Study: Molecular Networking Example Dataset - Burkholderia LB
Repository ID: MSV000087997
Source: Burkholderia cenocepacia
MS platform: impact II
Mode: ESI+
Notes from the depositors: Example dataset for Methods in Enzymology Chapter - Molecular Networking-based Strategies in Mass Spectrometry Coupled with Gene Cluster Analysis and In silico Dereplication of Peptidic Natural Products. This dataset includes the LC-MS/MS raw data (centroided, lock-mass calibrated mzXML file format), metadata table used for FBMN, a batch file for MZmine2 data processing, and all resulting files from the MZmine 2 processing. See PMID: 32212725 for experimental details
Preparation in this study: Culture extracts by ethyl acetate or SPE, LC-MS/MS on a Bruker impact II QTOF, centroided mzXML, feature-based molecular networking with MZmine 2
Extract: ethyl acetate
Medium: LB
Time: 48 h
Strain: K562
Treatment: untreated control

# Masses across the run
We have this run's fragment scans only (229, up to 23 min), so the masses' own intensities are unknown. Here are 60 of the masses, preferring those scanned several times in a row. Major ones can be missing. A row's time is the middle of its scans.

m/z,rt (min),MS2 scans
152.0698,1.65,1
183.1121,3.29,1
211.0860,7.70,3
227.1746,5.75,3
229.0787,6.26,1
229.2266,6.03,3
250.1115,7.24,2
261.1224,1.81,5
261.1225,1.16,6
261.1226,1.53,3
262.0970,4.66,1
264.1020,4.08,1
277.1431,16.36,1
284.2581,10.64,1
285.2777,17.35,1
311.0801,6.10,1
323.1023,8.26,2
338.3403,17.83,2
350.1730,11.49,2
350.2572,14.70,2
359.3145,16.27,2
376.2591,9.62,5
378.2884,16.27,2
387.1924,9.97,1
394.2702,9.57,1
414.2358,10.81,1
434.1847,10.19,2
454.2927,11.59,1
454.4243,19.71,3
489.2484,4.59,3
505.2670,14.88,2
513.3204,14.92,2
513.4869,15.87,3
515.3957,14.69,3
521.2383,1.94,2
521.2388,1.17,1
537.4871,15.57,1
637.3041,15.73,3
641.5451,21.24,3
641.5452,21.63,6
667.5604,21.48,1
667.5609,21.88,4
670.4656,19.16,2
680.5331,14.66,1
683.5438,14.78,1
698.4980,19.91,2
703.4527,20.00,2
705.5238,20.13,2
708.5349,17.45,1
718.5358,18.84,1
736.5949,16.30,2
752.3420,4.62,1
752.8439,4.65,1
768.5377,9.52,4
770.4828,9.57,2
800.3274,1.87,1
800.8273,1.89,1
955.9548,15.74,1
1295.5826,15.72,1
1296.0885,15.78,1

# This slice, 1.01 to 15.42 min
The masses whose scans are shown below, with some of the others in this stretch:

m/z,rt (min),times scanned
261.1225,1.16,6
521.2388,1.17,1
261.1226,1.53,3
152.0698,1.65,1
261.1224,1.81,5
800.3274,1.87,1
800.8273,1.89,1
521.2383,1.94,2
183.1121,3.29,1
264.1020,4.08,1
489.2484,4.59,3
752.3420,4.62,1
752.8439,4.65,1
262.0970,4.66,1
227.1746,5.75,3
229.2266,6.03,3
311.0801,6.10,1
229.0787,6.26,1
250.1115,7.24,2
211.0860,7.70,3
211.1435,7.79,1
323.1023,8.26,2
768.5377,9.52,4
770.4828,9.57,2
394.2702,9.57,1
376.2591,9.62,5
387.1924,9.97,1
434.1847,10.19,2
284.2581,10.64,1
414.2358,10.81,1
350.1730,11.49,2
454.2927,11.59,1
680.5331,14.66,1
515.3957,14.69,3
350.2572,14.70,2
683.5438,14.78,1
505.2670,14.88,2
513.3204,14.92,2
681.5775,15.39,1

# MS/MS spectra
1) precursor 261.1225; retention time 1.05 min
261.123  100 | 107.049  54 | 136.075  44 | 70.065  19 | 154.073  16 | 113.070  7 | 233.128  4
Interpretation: [M+H]+ of cyclo(tyrosyl-prolyl) (C14H16N2O3); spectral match. O=C1C(Cc2ccc(O)cc2)N=C(O)C2CCCN12. Compound class: Organic acids and derivatives > Carboxylic acids and derivatives.

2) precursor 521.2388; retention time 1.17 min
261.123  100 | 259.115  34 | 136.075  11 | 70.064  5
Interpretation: Comes out with scan 1, and together they fit one molecule, C14H16N2O3, as [M+H]+ there and [2M+H]+ here. That would make the ion C28H33N4O6+.

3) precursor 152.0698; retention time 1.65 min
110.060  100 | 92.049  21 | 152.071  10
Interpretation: Precursor loses C2H2O to 110.060, C2H4O2 to 92.049. Fragments: 110.060 C6H8NO+, 92.049 C6H6N+. Likely formula C8H9NO2 ([M+H]+, ion C8H10NO2+). (p = 0.97).
Structure candidates for C8H9NO2 [M+H]+, most likely first: Acetaminophen, CC(=O)Nc1ccc(O)cc1: 43%; 2-Acetamidophenol, CC(=O)Nc1ccccc1O: 18%; something else: 39%

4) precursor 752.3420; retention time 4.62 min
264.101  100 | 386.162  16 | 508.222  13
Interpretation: Likely formula C35H51N7O8S ([M+Na]+, ion C35H51N7NaO8S+). This ion alone may not settle the call. (p = 0.79)

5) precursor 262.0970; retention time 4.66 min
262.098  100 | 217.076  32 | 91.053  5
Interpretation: Precursor loses CH3NO to 217.076. Likely formula C16H11N3O ([M+H]+, ion C16H12N3O+). (p = 0.94)

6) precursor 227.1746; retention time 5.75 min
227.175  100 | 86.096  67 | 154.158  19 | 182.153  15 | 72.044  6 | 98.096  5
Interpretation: Precursor loses CH3NO to 182.153. Peaks explained: 182.153 C11H20NO+, 154.158 C10H20N+, 98.096 C6H12N+, 86.096 C5H12N+, 72.044 C3H6NO+. Likely formula C12H22N2O2 ([M+H]+, ion C12H23N2O2+). (p = 0.84). Likely class: Carboxylic acids and derivatives.
Structure candidates, most likely first: Cyclo(L-leucyl-leucyl), CC(C)CC1NC(=O)C(CC(C)C)NC1=O as [M+H]+: 22%; Leucylleucine, CC(C)CC(N)C(=O)NC(CC(C)C)C(=O)O as [M+H-H2O]+: 6%; something else: 72%

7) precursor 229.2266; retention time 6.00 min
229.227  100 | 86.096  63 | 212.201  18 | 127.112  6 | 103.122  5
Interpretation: Precursor loses NH3 to 212.201. Assigned ions: 212.201 C13H26NO+, 127.112 C8H15O+, 86.096 C5H12N+. [M+H]+ of C13H28N2O; a weak lead is N-(5-aminopentyl)octanamide, CCCCCCCC(=O)NCCCCCN or something close to it. This structure is predicted, not taken from a compound database. (p = 0.72) Likely class: Carboximidic acids and derivatives.

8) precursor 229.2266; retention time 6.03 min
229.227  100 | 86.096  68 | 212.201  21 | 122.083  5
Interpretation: Precursor loses NH3 to 212.201. Peaks explained: 212.201 C13H26NO+, 86.096 C5H12N+. [M+H]+ of C13H28N2O; a weak lead is N-(5-aminopentyl)octanamide, CCCCCCCC(=O)NCCCCCN or something close to it. This structure is predicted, not taken from a compound database. (p = 0.71) Likely class: Carboximidic acids and derivatives.

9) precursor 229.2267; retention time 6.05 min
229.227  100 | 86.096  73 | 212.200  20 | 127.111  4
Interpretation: Precursor loses NH3 to 212.200. Peaks explained: 212.200 C13H26NO+, 127.111 C8H15O+, 86.096 C5H12N+. [M+H]+ of C13H28N2O; a weak lead is N-(5-aminopentyl)octanamide, CCCCCCCC(=O)NCCCCCN or something close to it. This structure is predicted, not taken from a compound database. (p = 0.72) Likely class: Carboximidic acids and derivatives.

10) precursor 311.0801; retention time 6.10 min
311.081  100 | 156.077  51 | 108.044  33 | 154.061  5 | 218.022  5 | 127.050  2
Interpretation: Assigned product ions: 156.077 C6H10N3O2+, 154.061 C6H8N3O2+, 108.044 C6H6NO+. [M+H]+ of C12H14N4O4S, probably Sulfadimethoxine, COc1cc(NS(=O)(=O)c2ccc(N)cc2)nc(OC)n1. (p = 0.81). Likely class: Benzene and substituted derivatives.
Structure candidates for C12H14N4O4S [M+H]+, most likely first: Sulfadimethoxine, COc1cc(NS(=O)(=O)c2ccc(N)cc2)nc(OC)n1: 81%; Sulfadoxine, COc1ncnc(NS(=O)(=O)c2ccc(N)cc2)c1OC: 10%; sulphamoprine, COc1cc(OC)nc(NS(=O)(=O)c2ccc(N)cc2)n1: 6%; something else: 3%

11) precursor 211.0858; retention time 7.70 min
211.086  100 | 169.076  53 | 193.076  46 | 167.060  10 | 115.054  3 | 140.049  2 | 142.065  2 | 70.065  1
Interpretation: Precursor loses H2O to 193.076, C2H2O to 169.076. Fragments: 193.076 C13H9N2+, 169.076 C11H9N2+, 167.060 C11H7N2+, 115.054 C9H7+. [M+H]+ of C13H10N2O, probably 1-acetyl beta carboline, CC(=O)c1nccc2c1[nH]c1ccccc12. (p = 0.74).
Structure candidates for C13H10N2O [M+H]+, most likely first: 1-acetyl beta carboline, CC(=O)c1nccc2c1[nH]c1ccccc12: 74%; 1-(3H-benzo[e]benzimidazol-2-yl)ethanone, CC(=O)c1nc2c(ccc3ccccc32)[nH]1: 5%; something else: 21%

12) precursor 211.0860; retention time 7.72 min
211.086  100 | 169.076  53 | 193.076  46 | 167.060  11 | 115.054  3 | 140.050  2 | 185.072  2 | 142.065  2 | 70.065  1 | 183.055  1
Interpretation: Precursor loses H2O to 193.076, C2H2O to 169.076. [M+H]+ of C13H10N2O, probably 1-acetyl beta carboline, CC(=O)c1nccc2c1[nH]c1ccccc12. (p = 0.74).
Structure candidates for C13H10N2O [M+H]+, most likely first: 1-acetyl beta carboline, CC(=O)c1nccc2c1[nH]c1ccccc12: 74%; 1-(3H-benzo[e]benzimidazol-2-yl)ethanone, CC(=O)c1nc2c(ccc3ccccc32)[nH]1: 5%; something else: 21%

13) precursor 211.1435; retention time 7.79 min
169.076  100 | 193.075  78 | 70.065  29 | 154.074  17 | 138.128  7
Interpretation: Best ion formula, uncertain: C11H19N2O2+.

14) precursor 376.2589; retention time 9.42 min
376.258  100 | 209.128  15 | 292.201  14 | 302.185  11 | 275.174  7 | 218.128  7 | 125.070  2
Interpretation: Assigned product ions: 292.201 C16H26N3O2+, 209.128 C11H17N2O2+. Tentatively CC(C)(C)C(=O)Nc1cc(NC(=O)C(C)(C)C)cc(NC(=O)C(C)(C)C)c1 (C21H33N3O3, [M+H]+). (p = 0.68). Likely class: Benzene and substituted derivatives.
Structure candidates for C21H33N3O3 [M+H]+, most likely first: CC(C)(C)C(=O)Nc1cc(NC(=O)C(C)(C)C)cc(NC(=O)C(C)(C)C)c1: 68%; something else: 32%

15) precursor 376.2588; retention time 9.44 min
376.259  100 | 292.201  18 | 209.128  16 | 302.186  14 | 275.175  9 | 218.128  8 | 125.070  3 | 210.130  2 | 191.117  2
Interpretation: Tentatively CC(C)(C)C(=O)Nc1cc(NC(=O)C(C)(C)C)cc(NC(=O)C(C)(C)C)c1 (C21H33N3O3, [M+H]+). (p = 0.69). Likely class: Benzene and substituted derivatives.
Structure candidates for C21H33N3O3 [M+H]+, most likely first: CC(C)(C)C(=O)Nc1cc(NC(=O)C(C)(C)C)cc(NC(=O)C(C)(C)C)c1: 69%; something else: 31%

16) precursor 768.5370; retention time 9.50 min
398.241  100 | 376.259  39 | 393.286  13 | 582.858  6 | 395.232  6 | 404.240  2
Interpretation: Best ion formula, uncertain: C42H70N7O6+. This ion alone may not settle the call. (p = 0.77)

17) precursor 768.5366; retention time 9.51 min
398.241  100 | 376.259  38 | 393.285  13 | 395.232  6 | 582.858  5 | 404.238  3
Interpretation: Best ion formula, uncertain: C42H70N7O6+. This ion alone may not settle the call. (p = 0.53)

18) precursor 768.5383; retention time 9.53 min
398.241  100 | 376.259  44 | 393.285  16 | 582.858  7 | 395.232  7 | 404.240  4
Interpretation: Best ion formula, uncertain: C42H70N7O6+. This ion alone may not settle the call. (p = 0.74)

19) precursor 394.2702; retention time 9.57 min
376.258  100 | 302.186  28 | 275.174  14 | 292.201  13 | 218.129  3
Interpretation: Precursor loses H2O to 376.258. Likely formula C21H35N3O4 ([M+H]+, ion C21H36N3O4+). (p = 0.79).
Structure candidates for C21H35N3O4 [M+H]+, most likely first: CC(C)(C)C(=O)NCC1OC(Cc2cc(CN3CCCCC3)on2)CCC1O (in silico): 10%; something else: 90%

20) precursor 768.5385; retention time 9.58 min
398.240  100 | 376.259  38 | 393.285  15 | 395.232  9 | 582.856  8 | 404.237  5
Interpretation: Best ion formula, uncertain: C42H70N7O6+. This ion alone may not settle the call. (p = 0.62)

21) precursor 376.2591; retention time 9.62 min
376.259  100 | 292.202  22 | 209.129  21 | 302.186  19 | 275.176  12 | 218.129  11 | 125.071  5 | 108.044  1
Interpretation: Comes out with scan 19, and together they fit one molecule, C21H35N3O4, as [M+H]+ there and [M+H-H2O]+ here. Without that clue: Tentatively CC(C)(C)C(=O)Nc1cc(NC(=O)C(C)(C)C)cc(NC(=O)C(C)(C)C)c1 (C21H33N3O3, [M+H]+). (p = 0.68).
Structure candidates for C21H33N3O3 [M+H]+, most likely first: CC(C)(C)C(=O)Nc1cc(NC(=O)C(C)(C)C)cc(NC(=O)C(C)(C)C)c1: 68%; something else: 32%

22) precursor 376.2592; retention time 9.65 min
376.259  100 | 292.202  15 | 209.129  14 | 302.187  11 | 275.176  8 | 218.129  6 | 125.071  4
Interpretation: Appears at about the same time as scan 19, and the two masses fit one molecule, C21H35N3O4, as [M+H]+ there and [M+H-H2O]+ here. From this scan alone: Tentatively CC(C)(C)C(=O)Nc1cc(NC(=O)C(C)(C)C)cc(NC(=O)C(C)(C)C)c1 (C21H33N3O3, [M+H]+). (p = 0.68). Likely class: Benzene and substituted derivatives.
Structure candidates for C21H33N3O3 [M+H]+, most likely first: CC(C)(C)C(=O)Nc1cc(NC(=O)C(C)(C)C)cc(NC(=O)C(C)(C)C)c1: 68%; something else: 32%

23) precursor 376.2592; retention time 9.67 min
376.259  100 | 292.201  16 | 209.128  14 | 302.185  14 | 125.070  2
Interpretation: Comes out with scan 19, and the two masses fit one molecule, C21H35N3O4, as [M+H]+ there and [M+H-H2O]+ here. From this scan alone: Assigned ions: 302.185 C17H24N3O2+, 292.201 C16H26N3O2+, 209.128 C11H17N2O2+, 125.070 C6H9N2O+. [M+H]+ of C21H33N3O3, probably CC(C)(C)C(=O)Nc1cc(NC(=O)C(C)(C)C)cc(NC(=O)C(C)(C)C)c1. (p = 0.72).
Structure candidates for C21H33N3O3 [M+H]+, most likely first: CC(C)(C)C(=O)Nc1cc(NC(=O)C(C)(C)C)cc(NC(=O)C(C)(C)C)c1: 72%; something else: 28%

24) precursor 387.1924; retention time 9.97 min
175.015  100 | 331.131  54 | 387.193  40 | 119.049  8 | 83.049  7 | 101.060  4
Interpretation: Precursor loses C4H8 to 331.131. Best ion formula, uncertain: C21H27N2O5+. A better scan would help confirm this.

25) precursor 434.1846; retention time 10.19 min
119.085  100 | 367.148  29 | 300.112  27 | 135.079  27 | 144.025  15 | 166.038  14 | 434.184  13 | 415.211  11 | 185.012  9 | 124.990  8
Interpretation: Unassigned.

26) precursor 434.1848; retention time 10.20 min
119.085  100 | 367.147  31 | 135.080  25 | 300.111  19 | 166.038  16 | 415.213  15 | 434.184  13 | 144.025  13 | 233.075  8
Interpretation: Unknown.

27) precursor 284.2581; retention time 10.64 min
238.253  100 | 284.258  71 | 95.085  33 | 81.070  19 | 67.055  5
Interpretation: Precursor loses CH2O2 to 238.253. Likely formula C17H33NO2 ([M+H]+, ion C17H34NO2+). (p = 0.89).
Structure candidates for C17H33NO2 [M+H]+, most likely first: 4-methyl-2-(undec-10-enylamino)pentanoic acid, C=CCCCCCCCCCNC(CC(C)C)C(=O)O: 11%; something else: 89%

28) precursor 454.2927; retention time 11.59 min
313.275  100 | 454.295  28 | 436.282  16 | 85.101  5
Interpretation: Precursor loses H2O to 436.282, C2H8NO4P to 313.275. Probably LPE 16:0, C21H44NO7P, as [M+H]+. (p = 0.78)

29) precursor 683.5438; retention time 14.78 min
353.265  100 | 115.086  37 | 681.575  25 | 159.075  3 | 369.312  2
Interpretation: Best ion formula, uncertain: C38H76NaO8+. A better scan would help confirm this. (p = 0.87)

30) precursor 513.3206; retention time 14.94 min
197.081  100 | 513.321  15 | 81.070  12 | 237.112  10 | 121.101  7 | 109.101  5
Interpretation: Formula candidates: C31H45O6+ 0.24.

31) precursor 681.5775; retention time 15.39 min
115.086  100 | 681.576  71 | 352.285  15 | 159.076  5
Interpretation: [M+H]+ of C40H76N2O6; a weak lead is CCCCCCCCCCCCCC(CC(=O)NC(CCCN)C(=O)O)OC(=O)CC(O)CCCCCCCC1CC1CCCCCC or something close to it. (p = 0.51)

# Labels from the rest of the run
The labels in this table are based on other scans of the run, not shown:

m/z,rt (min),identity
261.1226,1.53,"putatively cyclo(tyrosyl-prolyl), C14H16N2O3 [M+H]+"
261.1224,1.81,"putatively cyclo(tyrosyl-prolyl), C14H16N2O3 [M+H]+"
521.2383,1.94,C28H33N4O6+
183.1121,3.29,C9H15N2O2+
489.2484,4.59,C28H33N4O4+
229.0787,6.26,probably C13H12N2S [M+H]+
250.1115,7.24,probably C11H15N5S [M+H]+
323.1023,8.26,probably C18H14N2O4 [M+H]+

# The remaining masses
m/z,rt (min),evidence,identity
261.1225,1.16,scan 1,"putatively cyclo(tyrosyl-prolyl), C14H16N2O3 [M+H]+"
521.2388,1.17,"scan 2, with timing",probably [2M+H]+ of the molecule that gives 261.1225 (putatively cyclo(tyrosyl-prolyl))
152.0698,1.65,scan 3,probably C8H9NO2 [M+H]+
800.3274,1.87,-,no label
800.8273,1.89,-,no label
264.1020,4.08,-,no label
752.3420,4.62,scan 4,probably C35H51N7O8S [M+Na]+
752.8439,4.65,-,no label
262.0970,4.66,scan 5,probably C16H11N3O [M+H]+
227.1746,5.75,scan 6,probably C12H22N2O2 [M+H]+
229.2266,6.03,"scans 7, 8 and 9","tentatively N-(5-aminopentyl)octanamide or an isomer, C13H28N2O [M+H]+"
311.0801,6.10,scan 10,"likely Sulfadimethoxine, C12H14N4O4S [M+H]+, often an added standard"
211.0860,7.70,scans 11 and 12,"likely 1-acetyl beta carboline, C13H10N2O [M+H]+"
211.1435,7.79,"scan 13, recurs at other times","tentatively C11H19N2O2+ (perhaps background, or a peak's tail)"
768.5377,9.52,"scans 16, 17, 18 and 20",tentatively C42H70N7O6+
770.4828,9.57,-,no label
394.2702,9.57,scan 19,probably C21H35N3O4 [M+H]+
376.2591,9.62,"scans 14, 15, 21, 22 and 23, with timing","likely CC(C)(C)C(=O)Nc1cc(NC(=O)C(C)(C)C)cc(NC(=O)C(C)(C)C)c1, C21H33N3O3 [M+H]+, usually a lab contaminant, though it may just be [M+H-H2O]+ of the molecule that gives 394.2702 (C21H35N3O4)"
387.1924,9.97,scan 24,tentatively C21H27N2O5+
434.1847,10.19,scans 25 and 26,no label
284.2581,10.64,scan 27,probably C17H33NO2 [M+H]+
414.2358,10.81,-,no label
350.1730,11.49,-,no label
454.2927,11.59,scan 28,"likely LPE 16:0, C21H44NO7P [M+H]+"
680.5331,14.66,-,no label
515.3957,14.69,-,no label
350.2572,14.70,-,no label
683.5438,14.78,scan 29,tentatively C38H76NaO8+
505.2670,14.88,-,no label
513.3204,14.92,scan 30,no label
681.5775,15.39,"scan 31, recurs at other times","tentatively CCCCCCCCCCCCCC(CC(=O)NC(CCCN)C(=O)O)OC(=O)CC(O)CCCCCCCC1CC1CCCCCC or an isomer, C40H76N2O6 [M+H]+ (perhaps background, or a peak's tail)"

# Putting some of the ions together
- At 1.16 min, 2 masses probably come from one molecule, putatively cyclo(tyrosyl-prolyl) (C14H16N2O3): 261.1225 [M+H]+ and 521.2388 [2M+H]+.